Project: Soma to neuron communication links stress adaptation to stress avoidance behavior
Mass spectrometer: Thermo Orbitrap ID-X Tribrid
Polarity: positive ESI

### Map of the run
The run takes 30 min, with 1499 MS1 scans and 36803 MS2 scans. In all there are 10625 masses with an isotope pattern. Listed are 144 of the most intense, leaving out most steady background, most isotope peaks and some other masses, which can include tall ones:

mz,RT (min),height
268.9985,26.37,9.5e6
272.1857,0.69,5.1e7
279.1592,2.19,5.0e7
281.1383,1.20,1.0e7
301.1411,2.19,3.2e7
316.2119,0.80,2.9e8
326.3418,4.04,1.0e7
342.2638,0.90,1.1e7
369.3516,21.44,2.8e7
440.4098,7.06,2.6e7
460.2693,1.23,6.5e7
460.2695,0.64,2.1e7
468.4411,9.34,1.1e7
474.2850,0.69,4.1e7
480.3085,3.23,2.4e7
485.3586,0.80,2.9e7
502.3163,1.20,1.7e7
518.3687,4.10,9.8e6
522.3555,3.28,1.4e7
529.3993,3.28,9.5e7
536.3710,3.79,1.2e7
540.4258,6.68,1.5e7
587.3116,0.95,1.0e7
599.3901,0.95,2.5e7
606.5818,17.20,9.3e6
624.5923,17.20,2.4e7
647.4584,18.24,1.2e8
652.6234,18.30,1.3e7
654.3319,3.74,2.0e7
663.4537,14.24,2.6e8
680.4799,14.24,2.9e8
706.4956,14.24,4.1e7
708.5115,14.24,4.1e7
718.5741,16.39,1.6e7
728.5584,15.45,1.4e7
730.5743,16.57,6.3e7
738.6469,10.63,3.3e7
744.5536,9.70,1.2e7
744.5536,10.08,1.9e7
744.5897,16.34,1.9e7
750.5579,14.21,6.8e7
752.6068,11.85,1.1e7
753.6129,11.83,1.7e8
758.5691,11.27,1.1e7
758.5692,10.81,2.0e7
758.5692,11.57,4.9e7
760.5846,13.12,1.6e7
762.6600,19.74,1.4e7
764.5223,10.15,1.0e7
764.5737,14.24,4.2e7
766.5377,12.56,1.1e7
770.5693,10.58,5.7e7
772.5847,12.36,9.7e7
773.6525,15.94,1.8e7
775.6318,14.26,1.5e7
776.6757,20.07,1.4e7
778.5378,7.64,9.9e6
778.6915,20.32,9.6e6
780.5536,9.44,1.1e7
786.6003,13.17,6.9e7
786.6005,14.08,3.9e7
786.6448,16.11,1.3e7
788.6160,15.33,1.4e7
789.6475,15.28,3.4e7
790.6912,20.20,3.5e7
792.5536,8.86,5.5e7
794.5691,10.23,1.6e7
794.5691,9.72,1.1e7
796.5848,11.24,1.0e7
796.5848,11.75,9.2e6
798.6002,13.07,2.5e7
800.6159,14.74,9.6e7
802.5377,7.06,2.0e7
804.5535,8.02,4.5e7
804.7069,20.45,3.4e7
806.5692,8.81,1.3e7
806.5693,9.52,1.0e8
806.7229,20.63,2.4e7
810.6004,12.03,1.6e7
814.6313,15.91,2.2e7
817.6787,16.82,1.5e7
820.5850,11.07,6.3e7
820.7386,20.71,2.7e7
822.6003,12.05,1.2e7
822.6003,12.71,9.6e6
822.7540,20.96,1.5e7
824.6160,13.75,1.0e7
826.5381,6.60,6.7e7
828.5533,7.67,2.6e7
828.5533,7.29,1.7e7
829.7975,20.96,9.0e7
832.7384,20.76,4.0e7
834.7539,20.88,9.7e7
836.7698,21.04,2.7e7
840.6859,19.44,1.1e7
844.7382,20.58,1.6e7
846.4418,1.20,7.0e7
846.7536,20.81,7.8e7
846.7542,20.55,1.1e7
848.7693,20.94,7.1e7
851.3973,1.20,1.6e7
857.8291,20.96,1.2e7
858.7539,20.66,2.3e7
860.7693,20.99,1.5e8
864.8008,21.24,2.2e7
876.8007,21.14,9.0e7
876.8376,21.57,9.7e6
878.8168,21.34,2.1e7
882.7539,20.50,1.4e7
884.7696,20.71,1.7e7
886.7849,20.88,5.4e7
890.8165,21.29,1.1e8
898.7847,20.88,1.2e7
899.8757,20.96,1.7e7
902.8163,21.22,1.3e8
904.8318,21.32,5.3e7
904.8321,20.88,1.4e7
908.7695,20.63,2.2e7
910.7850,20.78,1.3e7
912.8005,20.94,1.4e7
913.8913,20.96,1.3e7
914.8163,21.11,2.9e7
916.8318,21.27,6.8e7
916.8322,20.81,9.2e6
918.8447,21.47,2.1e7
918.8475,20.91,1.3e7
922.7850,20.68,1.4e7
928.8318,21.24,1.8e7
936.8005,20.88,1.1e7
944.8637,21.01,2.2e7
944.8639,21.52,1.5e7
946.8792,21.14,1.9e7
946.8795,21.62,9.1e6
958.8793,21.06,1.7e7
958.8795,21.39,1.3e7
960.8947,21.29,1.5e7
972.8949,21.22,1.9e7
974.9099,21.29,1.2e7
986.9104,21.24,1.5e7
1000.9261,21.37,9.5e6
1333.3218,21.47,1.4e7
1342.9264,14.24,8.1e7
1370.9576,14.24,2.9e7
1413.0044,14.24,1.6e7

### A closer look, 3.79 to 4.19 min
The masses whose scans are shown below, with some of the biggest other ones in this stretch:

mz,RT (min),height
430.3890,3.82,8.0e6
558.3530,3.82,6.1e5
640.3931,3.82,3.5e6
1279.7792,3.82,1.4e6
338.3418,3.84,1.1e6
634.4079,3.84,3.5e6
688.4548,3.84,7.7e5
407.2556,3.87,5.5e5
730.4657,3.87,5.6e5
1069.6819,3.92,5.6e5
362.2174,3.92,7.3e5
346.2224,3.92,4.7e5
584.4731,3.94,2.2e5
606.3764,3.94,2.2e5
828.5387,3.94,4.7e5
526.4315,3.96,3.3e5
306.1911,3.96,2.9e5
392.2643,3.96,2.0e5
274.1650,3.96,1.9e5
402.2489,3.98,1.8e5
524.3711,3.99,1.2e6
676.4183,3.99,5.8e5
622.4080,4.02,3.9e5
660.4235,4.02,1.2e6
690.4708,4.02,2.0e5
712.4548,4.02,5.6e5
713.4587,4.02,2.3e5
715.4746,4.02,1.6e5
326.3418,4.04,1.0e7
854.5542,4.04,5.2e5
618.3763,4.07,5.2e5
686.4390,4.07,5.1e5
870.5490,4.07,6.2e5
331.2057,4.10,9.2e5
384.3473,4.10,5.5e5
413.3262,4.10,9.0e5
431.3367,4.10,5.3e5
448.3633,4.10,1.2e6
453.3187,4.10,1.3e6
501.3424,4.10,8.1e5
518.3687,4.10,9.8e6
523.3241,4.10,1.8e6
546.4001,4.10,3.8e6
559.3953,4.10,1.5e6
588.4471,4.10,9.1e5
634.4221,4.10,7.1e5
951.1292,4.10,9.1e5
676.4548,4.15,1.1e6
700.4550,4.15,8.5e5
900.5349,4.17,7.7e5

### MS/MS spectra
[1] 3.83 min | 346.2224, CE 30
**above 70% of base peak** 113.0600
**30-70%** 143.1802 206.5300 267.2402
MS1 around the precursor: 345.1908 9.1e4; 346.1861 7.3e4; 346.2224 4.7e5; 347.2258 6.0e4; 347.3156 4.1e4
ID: Tentative composition C17H32NO6+. This scan alone may not settle the call.

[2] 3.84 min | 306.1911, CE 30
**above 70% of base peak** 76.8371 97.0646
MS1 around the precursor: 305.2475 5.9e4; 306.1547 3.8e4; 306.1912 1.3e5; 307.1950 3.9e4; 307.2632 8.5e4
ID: Ion formula C14H28NO6+; adduct and structure open. This scan alone may not settle the call.
Peaks:
  97.0646 C6H9O+

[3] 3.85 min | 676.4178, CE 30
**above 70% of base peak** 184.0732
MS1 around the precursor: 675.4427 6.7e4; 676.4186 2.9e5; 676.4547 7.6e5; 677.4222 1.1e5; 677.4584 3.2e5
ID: Probably PC 26:3;O2, C34H62NO10P, as [M+H]+. The spectrum may be mixed.
Peaks:
  184.0732 C5H15NO4P+

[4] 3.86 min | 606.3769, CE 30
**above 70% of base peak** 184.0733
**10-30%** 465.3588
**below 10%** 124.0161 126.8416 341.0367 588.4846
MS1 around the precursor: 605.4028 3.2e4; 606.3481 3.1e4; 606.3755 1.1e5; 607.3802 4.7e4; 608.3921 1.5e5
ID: Tentative composition C30H57NO9P+.
Peaks:
  184.0733 C5H15NO4P+
  124.0161 C2H7NO3P+

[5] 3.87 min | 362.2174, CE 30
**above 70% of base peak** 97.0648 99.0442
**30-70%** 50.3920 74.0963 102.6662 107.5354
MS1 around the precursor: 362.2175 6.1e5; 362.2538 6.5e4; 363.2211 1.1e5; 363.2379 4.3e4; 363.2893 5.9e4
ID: Ion formula C17H32NO7+; adduct and structure open.
Peaks:
  99.0442 C5H7O2+
  97.0648 C6H9O+

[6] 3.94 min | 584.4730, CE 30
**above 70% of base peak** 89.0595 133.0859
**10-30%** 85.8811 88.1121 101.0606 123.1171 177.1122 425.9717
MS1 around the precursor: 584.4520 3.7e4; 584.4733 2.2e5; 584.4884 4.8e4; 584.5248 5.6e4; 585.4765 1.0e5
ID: Ion formula C30H66NO9+; adduct and structure open.
Peaks:
  177.1122 C8H17O4+
  133.0859 C6H13O3+
  123.1171 C9H15+
  89.0595 C4H9O2+

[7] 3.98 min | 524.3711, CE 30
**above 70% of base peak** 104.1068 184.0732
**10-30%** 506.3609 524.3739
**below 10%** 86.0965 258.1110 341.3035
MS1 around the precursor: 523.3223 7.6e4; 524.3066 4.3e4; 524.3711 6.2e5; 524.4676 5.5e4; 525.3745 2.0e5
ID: [M+H]+ of LPC 18:0, C26H54NO7P (rule-based lipid annotation). The spectrum gives chain length, not branching or attachment site.
Peaks:
  524.3739 C26H55NO7P+ (precursor)
  506.3609 C26H53NO6P+ loss of H2O
  341.3035 C21H41O3+
  184.0732 C5H15NO4P+
  104.1068 C5H14NO+
  86.0965 C5H12N+

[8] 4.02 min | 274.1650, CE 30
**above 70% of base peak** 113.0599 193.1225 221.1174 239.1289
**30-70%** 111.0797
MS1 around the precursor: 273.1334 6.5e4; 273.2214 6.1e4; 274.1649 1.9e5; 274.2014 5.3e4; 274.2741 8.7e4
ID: Ion formula C13H24NO5+; adduct and structure open. This scan alone may not settle the call.
Peaks:
  221.1174 C13H17O3+ loss of 2 H2O + NH3
  193.1225 C12H17O2+
  113.0599 C6H9O2+
  111.0797 C7H11O+

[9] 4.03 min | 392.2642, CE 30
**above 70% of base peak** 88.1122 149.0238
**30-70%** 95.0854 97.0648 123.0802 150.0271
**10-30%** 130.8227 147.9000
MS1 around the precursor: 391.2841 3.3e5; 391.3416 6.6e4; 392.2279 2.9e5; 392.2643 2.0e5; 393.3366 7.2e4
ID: Tentative composition C19H38NO7+. This ion alone may not settle the call. The spectrum may be mixed.
Peaks:
  149.0238 C8H5O3+
  123.0802 C8H11O+
  97.0648 C6H9O+
  95.0854 C7H11+
  88.1122 C5H14N+

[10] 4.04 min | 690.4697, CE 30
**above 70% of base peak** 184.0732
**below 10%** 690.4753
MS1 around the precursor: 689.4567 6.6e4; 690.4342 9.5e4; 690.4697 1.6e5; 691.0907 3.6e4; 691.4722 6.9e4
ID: A weak lead: PC 28:2;O, C36H68NO9P, [M+H]+.
Peaks:
  690.4753 C36H69NO9P+ (precursor)
  184.0732 C5H15NO4P+

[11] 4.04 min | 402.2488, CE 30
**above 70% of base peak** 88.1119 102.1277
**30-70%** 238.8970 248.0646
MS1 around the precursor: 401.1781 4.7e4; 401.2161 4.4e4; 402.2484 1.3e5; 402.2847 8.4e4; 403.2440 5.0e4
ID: Tentative composition C20H36NO7+. This ion alone may not settle the call. The spectrum may be mixed.
Peaks:
  102.1277 C6H16N+
  88.1119 C5H14N+

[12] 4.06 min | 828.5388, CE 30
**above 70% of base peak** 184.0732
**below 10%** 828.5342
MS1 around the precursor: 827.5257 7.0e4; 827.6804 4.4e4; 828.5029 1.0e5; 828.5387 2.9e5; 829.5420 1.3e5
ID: Tentatively CCCCCC=CCC1C(=CC2OC2CCCC(=O)OC(COC(=O)CCCCCCCCCCCCCCC)COP(=O)([O-])OCC[N+](C)(C)C)C(=O)CC1O or a related isomer (C44H78NO11P, [M+H]+).
Peaks:
  828.5342 C44H79NO11P+ (precursor)
  184.0732 C5H15NO4P+
Candidates for C44H78NO11P [M+H]+, with the chance of each:
  CCCCCC=CCC1C(=CC2OC2CCCC(=O)OC(COC(=O)CCCCCCCCCCCCCCC)COP(=O)([O-])OCC[N+](C)(C)C)C(=O)CC1O 0.41
  CCCCCCC=CCCCCCCCC(=O)OCC(COP(=O)([O-])OCC[N+](C)(C)C)OC(=O)CCCC=CCC1C(=O)CC(O)C1C=CC(O)CCCCC 0.03
  other 0.56

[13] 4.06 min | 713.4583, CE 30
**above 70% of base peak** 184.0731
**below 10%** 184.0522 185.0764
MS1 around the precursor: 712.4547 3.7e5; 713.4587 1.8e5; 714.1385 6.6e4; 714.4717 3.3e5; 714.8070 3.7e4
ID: A weak lead: PS O-32:5, C38H66NO9P, [M+H]+. What was isolated is the M+1 isotope of that ion.

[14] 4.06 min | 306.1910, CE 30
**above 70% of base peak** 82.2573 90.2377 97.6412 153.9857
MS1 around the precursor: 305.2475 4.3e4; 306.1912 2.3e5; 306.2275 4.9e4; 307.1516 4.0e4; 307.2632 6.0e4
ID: Tentative composition C14H28NO6+. This scan alone may not settle the call. Some main peaks are unassigned, so the spectrum may be mixed.

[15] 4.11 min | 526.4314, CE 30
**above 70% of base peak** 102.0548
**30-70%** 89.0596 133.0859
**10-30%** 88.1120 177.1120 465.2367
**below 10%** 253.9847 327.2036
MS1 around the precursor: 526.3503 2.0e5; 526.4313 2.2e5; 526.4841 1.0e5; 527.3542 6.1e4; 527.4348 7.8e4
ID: Tentative composition C27H60NO8+. The spectrum may be mixed.

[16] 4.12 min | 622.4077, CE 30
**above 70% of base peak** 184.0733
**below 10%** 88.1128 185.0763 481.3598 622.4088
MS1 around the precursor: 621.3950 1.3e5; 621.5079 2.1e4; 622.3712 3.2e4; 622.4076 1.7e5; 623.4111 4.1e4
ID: C31H61NO9P+; most likely C31H61NO9P as [M]+. No structure assigned.
Peaks:
  622.4088 C31H61NO9P+ (precursor)
  184.0733 C5H15NO4P+
  88.1128 C5H14N+

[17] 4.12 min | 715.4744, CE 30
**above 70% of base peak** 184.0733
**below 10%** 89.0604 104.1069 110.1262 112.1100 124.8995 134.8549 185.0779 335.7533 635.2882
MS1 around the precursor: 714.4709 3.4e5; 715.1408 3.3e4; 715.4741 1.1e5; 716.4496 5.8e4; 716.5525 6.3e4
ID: Tentative composition C38H69NO9P+. What was isolated is the M+1 isotope of that ion.

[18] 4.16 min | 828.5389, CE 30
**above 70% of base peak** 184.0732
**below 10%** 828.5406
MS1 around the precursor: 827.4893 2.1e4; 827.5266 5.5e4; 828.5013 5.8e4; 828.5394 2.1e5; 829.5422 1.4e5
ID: Tentatively CCCCCC=CCC1C(=CC2OC2CCCC(=O)OC(COC(=O)CCCCCCCCCCCCCCC)COP(=O)([O-])OCC[N+](C)(C)C)C(=O)CC1O or a related isomer (C44H78NO11P, [M+H]+).
Peaks:
  828.5406 C44H79NO11P+ (precursor)
  184.0732 C5H15NO4P+
Candidates for C44H78NO11P [M+H]+, with the chance of each:
  CCCCCC=CCC1C(=CC2OC2CCCC(=O)OC(COC(=O)CCCCCCCCCCCCCCC)COP(=O)([O-])OCC[N+](C)(C)C)C(=O)CC1O 0.41
  CCCCCCC=CCCCCCCCC(=O)OCC(COP(=O)([O-])OCC[N+](C)(C)C)OC(=O)CCCC=CCC1C(=O)CC(O)C1C=CC(O)CCCCC 0.03
  other 0.56

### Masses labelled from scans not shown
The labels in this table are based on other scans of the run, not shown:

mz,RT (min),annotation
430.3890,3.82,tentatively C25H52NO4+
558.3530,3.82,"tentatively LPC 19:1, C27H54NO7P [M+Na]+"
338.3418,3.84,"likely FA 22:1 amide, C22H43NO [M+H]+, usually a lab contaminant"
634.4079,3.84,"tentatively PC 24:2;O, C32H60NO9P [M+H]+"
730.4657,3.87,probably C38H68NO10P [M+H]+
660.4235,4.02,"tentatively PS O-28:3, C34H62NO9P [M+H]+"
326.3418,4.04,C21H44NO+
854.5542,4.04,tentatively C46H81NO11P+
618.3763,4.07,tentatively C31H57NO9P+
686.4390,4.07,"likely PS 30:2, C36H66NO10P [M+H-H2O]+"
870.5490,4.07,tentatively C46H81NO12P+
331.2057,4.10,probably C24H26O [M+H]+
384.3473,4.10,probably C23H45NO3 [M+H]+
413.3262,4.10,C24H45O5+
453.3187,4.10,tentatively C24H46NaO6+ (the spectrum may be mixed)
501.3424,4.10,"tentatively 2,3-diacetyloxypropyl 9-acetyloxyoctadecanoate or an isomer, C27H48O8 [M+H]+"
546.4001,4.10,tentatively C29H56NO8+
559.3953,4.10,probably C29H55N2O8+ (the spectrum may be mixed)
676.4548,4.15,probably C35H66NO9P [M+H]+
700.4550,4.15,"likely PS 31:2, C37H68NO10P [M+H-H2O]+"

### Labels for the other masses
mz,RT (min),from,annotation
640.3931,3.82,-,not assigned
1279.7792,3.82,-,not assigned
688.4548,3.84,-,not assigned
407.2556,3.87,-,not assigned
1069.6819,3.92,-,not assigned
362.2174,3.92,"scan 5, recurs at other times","C17H32NO7+ (perhaps background, or a peak's tail)"
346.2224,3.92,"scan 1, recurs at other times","tentatively C17H32NO6+ (perhaps background, or a peak's tail)"
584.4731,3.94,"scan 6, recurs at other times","C30H66NO9+ (perhaps background, or a peak's tail)"
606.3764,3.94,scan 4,tentatively C30H57NO9P+
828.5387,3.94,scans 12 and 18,"tentatively CCCCCC=CCC1C(=CC2OC2CCCC(=O)OC(COC(=O)CCCCCCCCCCCCCCC)COP(=O)([O-])OCC[N+](C)(C)C)C(=O)CC1O or an isomer, C44H78NO11P [M+H]+"
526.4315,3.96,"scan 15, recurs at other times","tentatively C27H60NO8+ (the spectrum may be mixed) (perhaps background, or a peak's tail)"
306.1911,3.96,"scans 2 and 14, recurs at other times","probably C14H28NO6+ (perhaps background, or a peak's tail)"
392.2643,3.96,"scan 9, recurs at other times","tentatively C19H38NO7+ (the spectrum may be mixed) (perhaps background, or a peak's tail)"
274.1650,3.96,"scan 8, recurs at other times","probably C13H24NO5+ (perhaps background, or a peak's tail)"
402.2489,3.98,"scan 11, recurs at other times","tentatively C20H36NO7+ (the spectrum may be mixed) (perhaps background, or a peak's tail)"
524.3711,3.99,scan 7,"LPC 18:0, C26H54NO7P [M+H]+"
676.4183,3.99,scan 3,"likely PC 26:3;O2, C34H62NO10P [M+H]+ (the spectrum may be mixed)"
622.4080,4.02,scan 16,probably C31H61NO9P [M]+
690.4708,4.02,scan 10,"tentatively PC 28:2;O, C36H68NO9P [M+H]+"
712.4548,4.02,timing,probably [M+Na]+ of the molecule that gives 690.4708 (tentatively PC 28:2;O)
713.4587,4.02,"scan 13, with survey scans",probably an isotope peak of 712.4548
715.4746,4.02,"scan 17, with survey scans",probably an isotope peak of 714.4718
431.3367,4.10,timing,probably [M+H]+ of the molecule that gives 453.3187 (tentatively C24H46O6)
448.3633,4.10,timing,probably [M+NH4]+ of the molecule that gives 453.3187 (tentatively C24H46O6)
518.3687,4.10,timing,probably [M+NH4]+ of the molecule that gives 501.3424 (C27H48O8)
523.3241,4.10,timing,probably [M+Na]+ of the molecule that gives 501.3424 (C27H48O8)
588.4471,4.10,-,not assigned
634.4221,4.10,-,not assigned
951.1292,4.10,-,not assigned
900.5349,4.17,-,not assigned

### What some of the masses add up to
- At 4.02 min, 2 masses probably come from one molecule, tentatively PC 28:2;O (C36H68NO9P): 690.4708 [M+H]+ and 712.4548 [M+Na]+.
- At 4.10 min, 3 masses probably come from one molecule, tentatively 2,3-diacetyloxypropyl 9-acetyloxyoctadecanoate or an isomer (C27H48O8): 501.3424 [M+H]+, 523.3241 [M+Na]+ and 518.3687 [M+NH4]+.
- At 4.10 min, 3 masses probably come from one molecule, C24H46O6: 453.3187 [M+Na]+, 431.3367 [M+H]+ and 448.3633 [M+NH4]+.